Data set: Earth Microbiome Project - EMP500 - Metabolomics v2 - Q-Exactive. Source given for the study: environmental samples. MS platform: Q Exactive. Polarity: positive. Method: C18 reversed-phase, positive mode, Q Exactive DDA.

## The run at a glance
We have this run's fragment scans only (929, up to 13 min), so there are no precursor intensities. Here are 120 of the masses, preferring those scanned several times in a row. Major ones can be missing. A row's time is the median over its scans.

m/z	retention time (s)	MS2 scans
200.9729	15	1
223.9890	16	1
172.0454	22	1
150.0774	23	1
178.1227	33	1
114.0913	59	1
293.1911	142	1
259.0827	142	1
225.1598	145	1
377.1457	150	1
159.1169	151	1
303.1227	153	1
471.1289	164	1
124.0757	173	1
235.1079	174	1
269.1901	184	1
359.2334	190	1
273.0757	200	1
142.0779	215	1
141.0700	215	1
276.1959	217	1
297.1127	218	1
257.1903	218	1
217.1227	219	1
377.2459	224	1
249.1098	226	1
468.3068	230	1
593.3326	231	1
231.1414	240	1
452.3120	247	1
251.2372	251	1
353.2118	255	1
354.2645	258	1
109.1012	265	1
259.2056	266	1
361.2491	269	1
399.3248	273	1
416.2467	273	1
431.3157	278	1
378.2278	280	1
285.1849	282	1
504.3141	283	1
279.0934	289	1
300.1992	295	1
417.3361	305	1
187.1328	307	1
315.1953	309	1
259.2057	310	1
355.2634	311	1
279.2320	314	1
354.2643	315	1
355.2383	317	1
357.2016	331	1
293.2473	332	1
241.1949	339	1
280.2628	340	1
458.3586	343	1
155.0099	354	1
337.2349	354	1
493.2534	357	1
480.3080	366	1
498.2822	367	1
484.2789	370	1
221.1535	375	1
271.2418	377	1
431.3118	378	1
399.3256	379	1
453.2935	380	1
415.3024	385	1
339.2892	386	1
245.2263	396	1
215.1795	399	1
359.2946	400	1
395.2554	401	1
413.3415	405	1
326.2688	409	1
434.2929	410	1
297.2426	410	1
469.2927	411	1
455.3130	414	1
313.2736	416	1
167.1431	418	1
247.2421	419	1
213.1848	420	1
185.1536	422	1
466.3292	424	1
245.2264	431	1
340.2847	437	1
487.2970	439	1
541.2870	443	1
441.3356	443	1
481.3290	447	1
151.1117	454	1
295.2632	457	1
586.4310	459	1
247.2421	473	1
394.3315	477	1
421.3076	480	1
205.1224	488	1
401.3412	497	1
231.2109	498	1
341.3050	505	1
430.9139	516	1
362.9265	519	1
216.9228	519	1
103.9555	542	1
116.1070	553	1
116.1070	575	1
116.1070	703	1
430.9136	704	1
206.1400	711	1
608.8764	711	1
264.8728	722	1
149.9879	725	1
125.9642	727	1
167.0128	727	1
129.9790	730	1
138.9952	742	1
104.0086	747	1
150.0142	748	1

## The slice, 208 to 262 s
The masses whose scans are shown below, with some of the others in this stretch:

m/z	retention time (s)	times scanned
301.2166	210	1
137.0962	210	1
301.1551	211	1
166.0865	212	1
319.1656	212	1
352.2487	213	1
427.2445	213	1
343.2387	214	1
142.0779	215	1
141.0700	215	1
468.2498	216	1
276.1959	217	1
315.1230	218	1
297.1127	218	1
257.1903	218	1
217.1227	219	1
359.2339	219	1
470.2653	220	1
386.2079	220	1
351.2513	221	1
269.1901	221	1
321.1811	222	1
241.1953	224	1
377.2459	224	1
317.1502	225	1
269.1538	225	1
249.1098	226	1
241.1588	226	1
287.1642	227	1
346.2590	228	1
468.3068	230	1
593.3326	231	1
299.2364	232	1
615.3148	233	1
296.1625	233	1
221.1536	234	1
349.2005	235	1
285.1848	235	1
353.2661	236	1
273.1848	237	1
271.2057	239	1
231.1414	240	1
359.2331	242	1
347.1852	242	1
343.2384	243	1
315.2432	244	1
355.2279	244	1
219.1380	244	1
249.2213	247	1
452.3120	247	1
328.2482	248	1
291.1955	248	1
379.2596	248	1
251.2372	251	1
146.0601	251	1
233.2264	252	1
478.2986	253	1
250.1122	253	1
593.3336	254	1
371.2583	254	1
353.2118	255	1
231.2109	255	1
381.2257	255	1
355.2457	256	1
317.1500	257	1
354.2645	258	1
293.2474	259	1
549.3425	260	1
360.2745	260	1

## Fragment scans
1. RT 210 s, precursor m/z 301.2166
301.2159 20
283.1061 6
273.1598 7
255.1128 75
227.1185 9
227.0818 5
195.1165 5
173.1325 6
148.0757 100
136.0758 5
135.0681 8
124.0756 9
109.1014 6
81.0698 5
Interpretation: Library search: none. No confident formula. Low-mass fragments fit 173.1325 C13H17+, 109.1014 C8H13+, 81.0698 C6H9+.

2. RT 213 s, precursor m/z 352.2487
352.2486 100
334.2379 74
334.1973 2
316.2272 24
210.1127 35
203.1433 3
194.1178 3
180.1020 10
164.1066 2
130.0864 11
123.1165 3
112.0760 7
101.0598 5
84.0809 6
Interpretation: Composition C20H34NO4+; not identified further. Estimated probability 0.98.
Peaks: 84.0809 C5H10N+; 101.0598 C5H9O2+; 112.0760 C6H10NO+; 130.0864 C6H12NO2+; 180.1020 C10H14NO2+; 194.1178 C11H16NO2+; 210.1127 C11H16NO3+; 316.2272 C20H30NO2+ (2 H2O lost); 334.2379 C20H32NO3+ (H2O lost); 352.2486 precursor
Ranked candidates for C20H33NO4 [M+H]+: CCCCCC(O)C=CC1C(O)CC2N=C(CCCCC(=O)O)CC21: 8%; CCCCCC(O)C=CC1CCCC(=O)N1CC=CCCCC(=O)O: 4%; CCCCC1(C(O)CCC2C=CC(=O)N2CCCCC(=O)O)CCC1 (in silico): 4%; not listed: 84%

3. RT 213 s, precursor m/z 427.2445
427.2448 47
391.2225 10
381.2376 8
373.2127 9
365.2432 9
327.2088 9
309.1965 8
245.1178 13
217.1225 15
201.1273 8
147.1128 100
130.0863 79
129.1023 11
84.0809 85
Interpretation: Ion formula probably C21H35N2O7+. Estimated probability 0.54.
Peaks: 84.0809 C5H10N+; 129.1023 C6H13N2O+; 130.0863 C6H12NO2+; 147.1128 C6H15N2O2+; 201.1273 C14H17O+; 217.1225 C14H17O2+; 309.1965 C20H25N2O+; 365.2432 C20H33N2O4+ (CH2O3 lost); 373.2127 C21H29N2O4+ (3 H2O lost); 381.2376 C20H33N2O5+ (CH2O2 lost); 391.2225 C21H31N2O5+ (2 H2O lost); 427.2448 precursor

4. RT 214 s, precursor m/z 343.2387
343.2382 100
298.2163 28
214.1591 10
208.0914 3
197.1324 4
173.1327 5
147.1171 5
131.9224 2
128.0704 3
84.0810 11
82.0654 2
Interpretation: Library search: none. Tentative formulas, best first: C21H31N2O2+, score 0.51. Top candidate: [M+H]+ of C21H30N2O2. Under C21H31N2O2+: assigned product ions: 298.2163 C20H28NO+, 214.1591 C15H20N+, 197.1324 C15H17+, 173.1327 C13H17+, 147.1171 C11H15+, 128.0704 C6H10NO2+, 84.0810 C5H10N+, 82.0654 C5H8N+. Precursor loses CH3NO to 298.2163.

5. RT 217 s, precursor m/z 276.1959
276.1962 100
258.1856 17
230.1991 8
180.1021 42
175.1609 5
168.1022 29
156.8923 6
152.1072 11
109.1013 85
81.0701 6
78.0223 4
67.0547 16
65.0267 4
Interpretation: Composition C17H26NO2+; not identified further. Estimated probability 0.99.
Peaks: 67.0547 C5H7+; 81.0701 C6H9+; 109.1013 C8H13+; 152.1072 C9H14NO+; 168.1022 C9H14NO2+; 180.1021 C10H14NO2+ (C7H12 lost); 258.1856 C17H24NO+ (H2O lost); 276.1962 precursor

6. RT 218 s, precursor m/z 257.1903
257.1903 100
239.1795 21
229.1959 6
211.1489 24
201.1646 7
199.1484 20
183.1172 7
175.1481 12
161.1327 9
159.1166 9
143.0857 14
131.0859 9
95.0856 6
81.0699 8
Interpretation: Composition C18H25O+; not identified further. Estimated probability 1.00.
Peaks: 81.0699 C6H9+; 95.0856 C7H11+; 131.0859 C10H11+; 143.0857 C11H11+; 159.1166 C12H15+ (C6H10O lost); 161.1327 C12H17+ (C6H8O lost); 175.1481 C13H19+ (C5H6O lost); 183.1172 C14H15+ (C4H10O lost); 199.1484 C15H19+ (C3H6O lost); 201.1646 C15H21+ (C3H4O lost); 211.1489 C16H19+ (C2H6O lost); 229.1959 C17H25+ (CO lost); 239.1795 C18H23+ (H2O lost); 257.1903 precursor
Ranked candidates: Nandrolone, CC12CCC3C4CCC(=O)C=C4CCC3C1CCC2O as [M+H-H2O]+: 37%; CC12CCC3=C4CCCCC4(O)CCC3C1CCC2=O as [M+H-H2O]+: 8%; CC12CCC3=C4CCCC=C4CCC3C1CCC2=O as [M+H]+: 6%; not listed: 49%

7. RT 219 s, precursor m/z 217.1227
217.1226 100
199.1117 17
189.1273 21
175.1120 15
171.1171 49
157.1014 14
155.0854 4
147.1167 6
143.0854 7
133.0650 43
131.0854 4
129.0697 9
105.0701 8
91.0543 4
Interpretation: Composition C14H17O2+; not identified further. Estimated probability 1.00.
Peaks: 91.0543 C7H7+; 105.0701 C8H9+; 129.0697 C10H9+ (C4H8O2 lost); 131.0854 C10H11+ (C4H6O2 lost); 133.0650 C9H9O+ (C5H8O lost); 143.0854 C11H11+ (C3H6O2 lost); 147.1167 C11H15+ (C3H2O2 lost); 155.0854 C12H11+ (C2H6O2 lost); 157.1014 C12H13+ (C2H4O2 lost); 171.1171 C13H15+ (CH2O2 lost); 175.1120 C12H15O+ (C2H2O lost); 189.1273 C13H17O+ (CO lost); 199.1117 C14H15O+ (H2O lost); 217.1226 precursor

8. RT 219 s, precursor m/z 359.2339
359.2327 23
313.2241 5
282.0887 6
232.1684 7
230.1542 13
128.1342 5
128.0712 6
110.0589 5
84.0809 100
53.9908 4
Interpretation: Composition C21H31N2O3+; not identified further. Estimated probability 0.98.
Peaks: 84.0809 C5H10N+; 128.0712 C6H10NO2+; 230.1542 C15H20NO+; 359.2327 precursor

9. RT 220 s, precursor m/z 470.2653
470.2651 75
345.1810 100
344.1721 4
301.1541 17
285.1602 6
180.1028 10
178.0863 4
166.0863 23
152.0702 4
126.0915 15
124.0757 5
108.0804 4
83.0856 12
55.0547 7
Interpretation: Composition C26H36N3O5+; not identified further. Possibly formed in the source. Estimated probability 0.91.
Peaks: 55.0547 C4H7+; 83.0856 C6H11+; 124.0757 C7H10NO+; 126.0915 C7H12NO+; 152.0702 C8H10NO2+; 166.0863 C9H12NO2+; 178.0863 C10H12NO2+; 180.1028 C10H14NO2+; 285.1602 C17H21N2O2+; 301.1541 C17H21N2O3+; 345.1810 C19H25N2O4+; 470.2651 precursor

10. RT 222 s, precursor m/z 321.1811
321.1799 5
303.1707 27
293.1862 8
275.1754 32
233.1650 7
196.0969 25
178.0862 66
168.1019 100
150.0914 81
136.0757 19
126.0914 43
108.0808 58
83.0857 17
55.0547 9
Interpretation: Ion C17H25N2O4+, likely [M+H]+ of C17H24N2O4; structure open. Estimated probability 0.92.
Peaks: 55.0547 C4H7+; 83.0857 C6H11+; 108.0808 C7H10N+; 126.0914 C7H12NO+; 136.0757 C8H10NO+; 150.0914 C9H12NO+; 168.1019 C9H14NO2+; 178.0862 C10H12NO2+; 196.0969 C10H14NO3+; 233.1650 C14H21N2O+ (C3H4O3 lost); 275.1754 C16H23N2O2+ (CH2O2 lost); 293.1862 C16H25N2O3+ (CO lost); 303.1707 C17H23N2O3+ (H2O lost); 321.1799 precursor

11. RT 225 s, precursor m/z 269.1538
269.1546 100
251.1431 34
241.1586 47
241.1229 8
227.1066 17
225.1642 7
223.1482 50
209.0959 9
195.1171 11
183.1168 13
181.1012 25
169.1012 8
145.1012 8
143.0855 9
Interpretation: Composition C18H21O2+; not identified further. Estimated probability 1.00.
Peaks: 143.0855 C11H11+; 145.1012 C11H13+; 169.1012 C13H13+; 181.1012 C14H13+ (C4H8O2 lost); 183.1168 C14H15+ (C4H6O2 lost); 195.1171 C15H15+ (C3H6O2 lost); 209.0959 C15H13O+ (C3H8O lost); 223.1482 C17H19+ (CH2O2 lost); 225.1642 C17H21+ (CO2 lost); 227.1066 C15H15O2+ (C3H6 lost); 241.1229 C16H17O2+ (C2H4 lost); 241.1586 C17H21O+ (CO lost); 251.1431 C18H19O+ (H2O lost); 269.1546 precursor

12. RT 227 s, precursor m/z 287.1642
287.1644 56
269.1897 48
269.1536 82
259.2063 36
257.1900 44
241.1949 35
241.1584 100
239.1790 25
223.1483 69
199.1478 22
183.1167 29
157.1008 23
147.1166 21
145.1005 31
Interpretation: Composition C18H23O3+; not identified further. Estimated probability 0.98.
Peaks: 145.1005 C11H13+; 147.1166 C11H15+; 157.1008 C12H13+; 183.1167 C14H15+; 199.1478 C15H19+ (C3H4O3 lost); 223.1483 C17H19+ (CH2O2 + H2O lost); 241.1584 C17H21O+ (CH2O2 lost); 269.1536 C18H21O2+ (H2O lost); 287.1644 precursor

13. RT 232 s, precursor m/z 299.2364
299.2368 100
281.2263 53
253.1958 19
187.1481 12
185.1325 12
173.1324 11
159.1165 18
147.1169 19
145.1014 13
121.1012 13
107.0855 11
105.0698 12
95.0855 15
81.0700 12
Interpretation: Composition C21H31O+; not identified further. Estimated probability 1.00.
Peaks: 81.0700 C6H9+; 95.0855 C7H11+; 105.0698 C8H9+; 107.0855 C8H11+; 121.1012 C9H13+; 145.1014 C11H13+; 147.1169 C11H15+; 159.1165 C12H15+; 173.1324 C13H17+; 185.1325 C14H17+; 187.1481 C14H19+; 253.1958 C19H25+ (C2H6O lost); 281.2263 C21H29+ (H2O lost); 299.2368 precursor
Ranked candidates for C21H32O2 [M+H-H2O]+: 5beta-pregnan-3,20-dione, CC(=O)C1CCC2C3CCC4CC(=O)CCC4(C)C3CCC12C: 25%; Aglawone, CC=C1C(=O)CC2C3CCC4CC(O)CCC4(C)C3CCC12C: 3%; not listed: 72%

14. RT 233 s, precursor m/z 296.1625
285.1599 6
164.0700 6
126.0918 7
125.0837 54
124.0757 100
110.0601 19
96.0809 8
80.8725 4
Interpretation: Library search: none. Tentative formulas, best first: C12H27NO5P+, score 0.16. Low-mass fragments fit 126.0918 C7H12NO+, 124.0757 C7H10NO+, 110.0601 C6H8NO+, 96.0809 C6H10N+.

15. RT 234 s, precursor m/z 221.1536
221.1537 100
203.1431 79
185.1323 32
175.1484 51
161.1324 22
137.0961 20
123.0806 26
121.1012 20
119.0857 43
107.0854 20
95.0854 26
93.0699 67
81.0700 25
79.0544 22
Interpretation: Composition C14H21O2+; not identified further. Estimated probability 1.00.
Peaks: 79.0544 C6H7+; 81.0700 C6H9+; 93.0699 C7H9+; 95.0854 C7H11+; 107.0854 C8H11+; 119.0857 C9H11+; 121.1012 C9H13+; 123.0806 C8H11O+ (C6H10O lost); 137.0961 C9H13O+ (C5H8O lost); 161.1324 C12H17+ (C2H4O2 lost); 175.1484 C13H19+ (CH2O2 lost); 185.1323 C14H17+ (2 H2O lost); 203.1431 C14H19O+ (H2O lost); 221.1537 precursor

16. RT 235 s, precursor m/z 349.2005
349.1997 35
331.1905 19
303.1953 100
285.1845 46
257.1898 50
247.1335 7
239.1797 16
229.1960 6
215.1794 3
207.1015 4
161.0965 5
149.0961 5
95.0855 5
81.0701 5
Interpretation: Ion C20H29O5+, likely [M+H]+ of C20H28O5; structure open. Estimated probability 0.96.
Peaks: 81.0701 C6H9+; 95.0855 C7H11+; 149.0961 C10H13O+; 161.0965 C11H13O+; 207.1015 C12H15O3+; 229.1960 C17H25+; 239.1797 C18H23+; 247.1335 C15H19O3+; 257.1898 C18H25O+ (C2H4O4 lost); 285.1845 C19H25O2+ (CH2O2 + H2O lost); 303.1953 C19H27O3+ (CH2O2 lost); 331.1905 C20H27O4+ (H2O lost); 349.1997 precursor
Ranked candidates for C20H28O5 [M+H]+: Gibberellin A53, C=C1CC23CC1(O)CCC2C1(C)CCCC(C)(C(=O)O)C1C3C(=O)O: 14%; C=C1C(=O)OC23CCC4C(C)(C(=O)O)CCCC4(C)C2CCC1(O)C3: 9%; not listed: 77%

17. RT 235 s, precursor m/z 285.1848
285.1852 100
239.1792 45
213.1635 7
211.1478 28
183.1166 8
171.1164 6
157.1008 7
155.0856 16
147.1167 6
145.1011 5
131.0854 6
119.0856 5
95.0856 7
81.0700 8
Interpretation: Composition C19H25O2+; not identified further. Estimated probability 1.00.
Peaks: 81.0700 C6H9+; 95.0856 C7H11+; 119.0856 C9H11+; 131.0854 C10H11+; 145.1011 C11H13+; 147.1167 C11H15+; 155.0856 C12H11+; 157.1008 C12H13+; 171.1164 C13H15+; 183.1166 C14H15+; 211.1478 C16H19+ (C3H6O2 lost); 213.1635 C16H21+ (C3H4O2 lost); 239.1792 C18H23+ (CH2O2 lost); 285.1852 precursor

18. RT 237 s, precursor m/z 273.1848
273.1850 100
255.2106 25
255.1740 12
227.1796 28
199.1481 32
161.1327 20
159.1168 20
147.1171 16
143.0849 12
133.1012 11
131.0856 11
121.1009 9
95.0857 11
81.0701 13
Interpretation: Composition C18H25O2+; not identified further. Estimated probability 1.00.
Peaks: 81.0701 C6H9+; 95.0857 C7H11+; 121.1009 C9H13+; 131.0856 C10H11+; 133.1012 C10H13+; 143.0849 C11H11+; 147.1171 C11H15+; 159.1168 C12H15+; 161.1327 C12H17+; 199.1481 C15H19+ (C3H6O2 lost); 227.1796 C17H23+ (CH2O2 lost); 255.1740 C18H23O+ (H2O lost); 273.1850 precursor
Ranked candidates for C18H24O2 [M+H]+: C=C1CCCC2(C)CC3OC(=O)C4(CC45CC5)C3CC12: 6%; C=C1CCC2C(=CCCC)C(=O)OC2C2C(=C)CCC12: 4%; O=C(O)C12CCCC1C1CCC3=CCCCC3=C1CC2: 4%; not listed: 86%

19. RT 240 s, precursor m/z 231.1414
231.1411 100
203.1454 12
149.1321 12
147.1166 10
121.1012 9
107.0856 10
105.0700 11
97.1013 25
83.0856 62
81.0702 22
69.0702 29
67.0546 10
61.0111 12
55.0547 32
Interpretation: Composition C12H23O2S+; not identified further. Estimated probability 1.00.
Peaks: 55.0547 C4H7+; 61.0111 C2H5S+; 67.0546 C5H7+; 69.0702 C5H9+; 81.0702 C6H9+; 83.0856 C6H11+; 97.1013 C7H13+; 105.0700 C8H9+; 107.0856 C8H11+; 121.1012 C9H13+; 147.1166 C11H15+; 149.1321 C11H17+; 231.1411 precursor

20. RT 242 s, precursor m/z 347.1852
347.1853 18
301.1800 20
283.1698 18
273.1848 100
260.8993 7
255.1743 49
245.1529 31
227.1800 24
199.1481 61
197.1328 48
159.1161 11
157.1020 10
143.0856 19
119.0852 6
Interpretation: Composition C20H27O5+; not identified further. Estimated probability 0.99.
Peaks: 119.0852 C9H11+; 143.0856 C11H11+; 157.1020 C12H13+; 159.1161 C12H15+; 197.1328 C15H17+; 199.1481 C15H19+; 227.1800 C17H23+; 245.1529 C16H21O2+; 255.1743 C18H23O+ (C2H4O4 lost); 273.1848 C18H25O2+ (C2H2O3 lost); 283.1698 C19H23O2+ (CH2O2 + H2O lost); 301.1800 C19H25O3+ (CH2O2 lost); 347.1853 precursor
Ranked candidates for C20H26O5 [M+H]+: Gibberellin A24, C=C1CC23CC1CCC2C1(C=O)CCCC(C)(C(=O)O)C1C3C(=O)O: 17%; not listed: 83%

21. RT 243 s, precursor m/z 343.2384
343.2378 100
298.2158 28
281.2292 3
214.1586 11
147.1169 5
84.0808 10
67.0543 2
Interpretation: Ion formula probably C21H31N2O2+. Another ion of the same compound would help confirm this. Estimated probability 0.57.
Peaks: 67.0543 C5H7+; 84.0808 C5H10N+; 147.1169 C11H15+; 214.1586 C15H20N+; 298.2158 C20H28NO+ (CH3NO lost); 343.2378 precursor

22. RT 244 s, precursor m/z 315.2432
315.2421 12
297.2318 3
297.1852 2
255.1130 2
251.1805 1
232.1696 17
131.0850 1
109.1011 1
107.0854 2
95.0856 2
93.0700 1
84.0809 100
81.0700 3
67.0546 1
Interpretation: Ion C20H31N2O+, likely [M+H]+ of C20H30N2O; structure open. Estimated probability 0.76.
Peaks: 84.0809 C5H10N+; 232.1696 C15H22NO+ (C5H9N lost); 315.2421 precursor

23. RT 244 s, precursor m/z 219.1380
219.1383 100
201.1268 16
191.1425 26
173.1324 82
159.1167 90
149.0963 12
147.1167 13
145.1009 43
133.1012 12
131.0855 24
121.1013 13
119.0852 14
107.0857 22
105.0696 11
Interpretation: Composition C14H19O2+; not identified further. Estimated probability 1.00.
Peaks: 105.0696 C8H9+; 107.0857 C8H11+; 119.0852 C9H11+; 121.1013 C9H13+ (C5H6O2 lost); 131.0855 C10H11+ (C4H8O2 lost); 133.1012 C10H13+ (C4H6O2 lost); 145.1009 C11H13+ (C3H6O2 lost); 147.1167 C11H15+ (C3H4O2 lost); 149.0963 C10H13O+ (C4H6O lost); 159.1167 C12H15+ (C2H4O2 lost); 173.1324 C13H17+ (CH2O2 lost); 191.1425 C13H19O+ (CO lost); 201.1268 C14H17O+ (H2O lost); 219.1383 precursor

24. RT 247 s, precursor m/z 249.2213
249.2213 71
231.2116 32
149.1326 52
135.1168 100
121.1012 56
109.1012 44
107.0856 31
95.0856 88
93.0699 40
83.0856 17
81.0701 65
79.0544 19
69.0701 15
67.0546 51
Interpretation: Composition C17H29O+; not identified further. Estimated probability 1.00.
Peaks: 67.0546 C5H7+; 69.0701 C5H9+; 79.0544 C6H7+; 81.0701 C6H9+; 83.0856 C6H11+; 93.0699 C7H9+; 95.0856 C7H11+; 107.0856 C8H11+; 109.1012 C8H13+; 121.1012 C9H13+; 135.1168 C10H15+; 149.1326 C11H17+; 231.2116 C17H27+ (H2O lost); 249.2213 precursor

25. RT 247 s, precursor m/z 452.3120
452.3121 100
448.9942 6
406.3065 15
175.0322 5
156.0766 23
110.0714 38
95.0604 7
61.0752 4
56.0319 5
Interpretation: Ion C24H42N3O5+, likely [M+H]+ of C24H41N3O5; structure open. Estimated probability 0.97. Class: Carboxylic acids and derivatives.
Peaks: 61.0752 C2H9N2+; 95.0604 C5H7N2+; 110.0714 C5H8N3+; 156.0766 C6H10N3O2+; 406.3065 C23H40N3O3+ (CH2O2 lost); 452.3121 precursor
Ranked candidates for C24H41N3O5 [M+H]+: O=C(O)CCCCCCCCCCCCCCCCC(=O)NC(Cc1cnc[nH]1)C(=O)O (in silico): 13%; O=C(CCCCCCCC1OC1CCCCCCCCO)NC(Cc1cnc[nH]1)C(=O)O (in silico): 6%; not listed: 81%

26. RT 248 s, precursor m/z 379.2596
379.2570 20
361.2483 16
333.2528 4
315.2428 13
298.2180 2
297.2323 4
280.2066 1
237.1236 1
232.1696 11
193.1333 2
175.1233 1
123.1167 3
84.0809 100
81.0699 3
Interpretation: Level 4: C21H34N2O4 | [M+H]+.
Peaks: 84.0809 C5H10N+; 232.1696 C15H22NO+; 315.2428 C20H31N2O+ (CH2O2 + H2O lost); 361.2483 C21H33N2O3+ (H2O lost); 379.2570 precursor

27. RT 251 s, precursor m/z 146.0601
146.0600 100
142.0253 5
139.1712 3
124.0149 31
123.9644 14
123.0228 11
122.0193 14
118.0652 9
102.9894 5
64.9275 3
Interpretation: Ion formula probably C9H8NO+.

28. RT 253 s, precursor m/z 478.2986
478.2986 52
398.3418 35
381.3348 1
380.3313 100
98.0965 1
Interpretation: Ion formula probably C27H44NO4S+. Estimated probability 0.58.
Peaks: 380.3313 C27H42N+ (H2O4S lost); 398.3418 C27H44NO+ (SO3 lost); 478.2986 precursor

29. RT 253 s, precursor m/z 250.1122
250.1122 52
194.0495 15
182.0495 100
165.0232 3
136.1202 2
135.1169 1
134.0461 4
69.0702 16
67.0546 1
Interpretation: Composition C11H16N5S+; not identified further. Estimated probability 1.00.
Peaks: 69.0702 C5H9+; 134.0461 C5H4N5+; 182.0495 C6H8N5S+ (C5H8 lost); 194.0495 C7H8N5S+ (C4H8 lost); 250.1122 precursor

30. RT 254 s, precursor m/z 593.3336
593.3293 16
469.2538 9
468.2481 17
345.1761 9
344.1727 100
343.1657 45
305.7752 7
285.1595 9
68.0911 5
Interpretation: Ion C33H45N4O6+, likely [M+H]+ of C33H44N4O6; structure open. Estimated probability 0.74.
Peaks: 285.1595 C17H21N2O2+; 343.1657 C19H23N2O4+; 344.1727 C19H24N2O4+•; 468.2481 C26H34N3O5+; 593.3293 precursor
Ranked candidates for C33H44N4O6 [M+H]+: CCC1=C(C)C(Cc2[nH]c(C=C3N=C(CC4NC(=O)C(C)C4CC)C(C)=C3CCC(=O)O)c(CCC(=O)O)c2C)NC1=O (in silico): 16%; not listed: 84%

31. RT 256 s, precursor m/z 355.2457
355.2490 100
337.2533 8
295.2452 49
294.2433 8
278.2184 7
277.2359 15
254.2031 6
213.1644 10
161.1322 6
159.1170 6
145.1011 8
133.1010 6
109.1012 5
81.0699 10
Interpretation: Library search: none. No confident formula. Low-mass fragments fit 161.1322 C12H17+, 159.1170 C12H15+, 145.1011 C11H13+, 133.1010 C10H13+, 109.1012 C8H13+, 81.0699 C6H9+.

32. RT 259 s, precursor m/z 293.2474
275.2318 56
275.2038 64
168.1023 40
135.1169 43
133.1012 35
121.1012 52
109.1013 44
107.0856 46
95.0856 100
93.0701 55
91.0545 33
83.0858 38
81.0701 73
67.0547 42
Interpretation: A weak lead: FA 18:3 methyl ester, C19H32O2, [M+H]+. Estimated probability 0.55.
Peaks: 67.0547 C5H7+; 81.0701 C6H9+; 83.0858 C6H11+; 91.0545 C7H7+; 93.0701 C7H9+; 95.0856 C7H11+; 107.0856 C8H11+; 109.1013 C8H13+; 121.1012 C9H13+; 133.1012 C10H13+; 135.1169 C10H15+

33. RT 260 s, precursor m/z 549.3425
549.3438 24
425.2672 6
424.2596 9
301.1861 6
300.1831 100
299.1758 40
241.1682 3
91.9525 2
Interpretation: Ion formula probably C32H45N4O4+. A better scan would help confirm this. Estimated probability 0.89.
Peaks: 299.1758 C18H23N2O2+; 300.1831 C18H24N2O2+•; 424.2596 C25H34N3O3+; 549.3438 precursor

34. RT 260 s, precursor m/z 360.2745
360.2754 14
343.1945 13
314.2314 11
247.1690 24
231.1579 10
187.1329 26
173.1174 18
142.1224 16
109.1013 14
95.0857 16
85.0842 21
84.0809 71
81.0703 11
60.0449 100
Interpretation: Ion C19H38NO5+, likely [M+H]+ of C19H37NO5; structure open. A better scan would help confirm this. Estimated probability 0.74.
Peaks: 60.0449 C2H6NO+; 81.0703 C6H9+; 84.0809 C5H10N+; 95.0857 C7H11+; 109.1013 C8H13+; 142.1224 C8H16NO+; 173.1174 C9H17O3+; 187.1329 C10H19O3+; 247.1690 C16H23O2+; 360.2754 precursor

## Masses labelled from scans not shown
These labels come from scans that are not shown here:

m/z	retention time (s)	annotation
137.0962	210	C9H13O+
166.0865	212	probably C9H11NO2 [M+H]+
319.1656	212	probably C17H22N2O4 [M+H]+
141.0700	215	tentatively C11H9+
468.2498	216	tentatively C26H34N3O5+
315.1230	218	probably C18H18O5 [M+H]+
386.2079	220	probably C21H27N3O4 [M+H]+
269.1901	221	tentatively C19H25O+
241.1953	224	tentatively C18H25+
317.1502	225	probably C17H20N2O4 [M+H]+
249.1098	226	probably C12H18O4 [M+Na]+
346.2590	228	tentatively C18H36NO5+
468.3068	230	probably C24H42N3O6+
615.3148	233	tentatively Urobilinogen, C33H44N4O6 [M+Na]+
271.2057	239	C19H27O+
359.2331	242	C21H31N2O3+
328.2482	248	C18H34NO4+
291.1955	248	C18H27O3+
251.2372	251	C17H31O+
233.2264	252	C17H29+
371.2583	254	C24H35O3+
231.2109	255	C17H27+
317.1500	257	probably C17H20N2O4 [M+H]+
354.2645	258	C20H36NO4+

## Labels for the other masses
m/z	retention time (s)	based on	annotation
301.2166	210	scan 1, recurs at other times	unassigned (perhaps background, or a peak's tail)
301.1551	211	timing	probably [M+H-H2O]+ of the molecule that gives 319.1656 (C17H22N2O4)
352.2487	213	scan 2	C20H34NO4+
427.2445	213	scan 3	tentatively C21H35N2O7+
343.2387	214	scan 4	unassigned
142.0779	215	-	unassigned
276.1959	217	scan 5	C17H26NO2+
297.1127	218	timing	probably [M+H-H2O]+ of the molecule that gives 315.1230 (C18H18O5)
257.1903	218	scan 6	C18H25O+
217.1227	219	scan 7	C14H17O2+
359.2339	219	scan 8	C21H31N2O3+
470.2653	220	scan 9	probably C26H36N3O5+
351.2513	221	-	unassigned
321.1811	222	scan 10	probably C17H24N2O4 [M+H]+
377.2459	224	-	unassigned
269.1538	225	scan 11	C18H21O2+
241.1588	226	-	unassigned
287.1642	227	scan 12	C18H23O3+
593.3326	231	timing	probably [M+H]+ of the molecule that gives 615.3148 (tentatively Urobilinogen)
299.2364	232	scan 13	C21H31O+
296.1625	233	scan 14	unassigned
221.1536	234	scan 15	C14H21O2+
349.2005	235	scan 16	probably C20H28O5 [M+H]+
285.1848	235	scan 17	C19H25O2+
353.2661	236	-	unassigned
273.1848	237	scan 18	C18H25O2+
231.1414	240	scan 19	C12H23O2S+
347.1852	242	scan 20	C20H27O5+
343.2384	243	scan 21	tentatively C21H31N2O2+
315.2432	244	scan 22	probably C20H30N2O [M+H]+
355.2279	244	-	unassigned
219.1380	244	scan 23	C14H19O2+
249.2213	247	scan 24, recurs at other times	C17H29O+ (perhaps background, or a peak's tail)
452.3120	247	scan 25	probably C24H41N3O5 [M+H]+
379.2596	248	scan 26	probably C21H34N2O4 [M+H]+
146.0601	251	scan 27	tentatively C9H8NO+
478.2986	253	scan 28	tentatively C27H44NO4S+
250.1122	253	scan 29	C11H16N5S+
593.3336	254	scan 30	probably C33H44N4O6 [M+H]+
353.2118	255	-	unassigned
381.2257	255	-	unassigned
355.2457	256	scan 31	unassigned
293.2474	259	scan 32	tentatively FA 18:3 methyl ester, C19H32O2 [M+H]+
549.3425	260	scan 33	tentatively C32H45N4O4+
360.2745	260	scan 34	probably C19H37NO5 [M+H]+

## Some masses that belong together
- At 212 s, 2 masses probably come from one molecule, C17H22N2O4: 319.1656 [M+H]+ and 301.1551 [M+H-H2O]+.
- At 218 s, 2 masses probably come from one molecule, C18H18O5: 315.1230 [M+H]+ and 297.1127 [M+H-H2O]+.
- At 233 s, 2 masses probably come from one molecule, tentatively Urobilinogen (C33H44N4O6): 615.3148 [M+Na]+ and 593.3326 [M+H]+.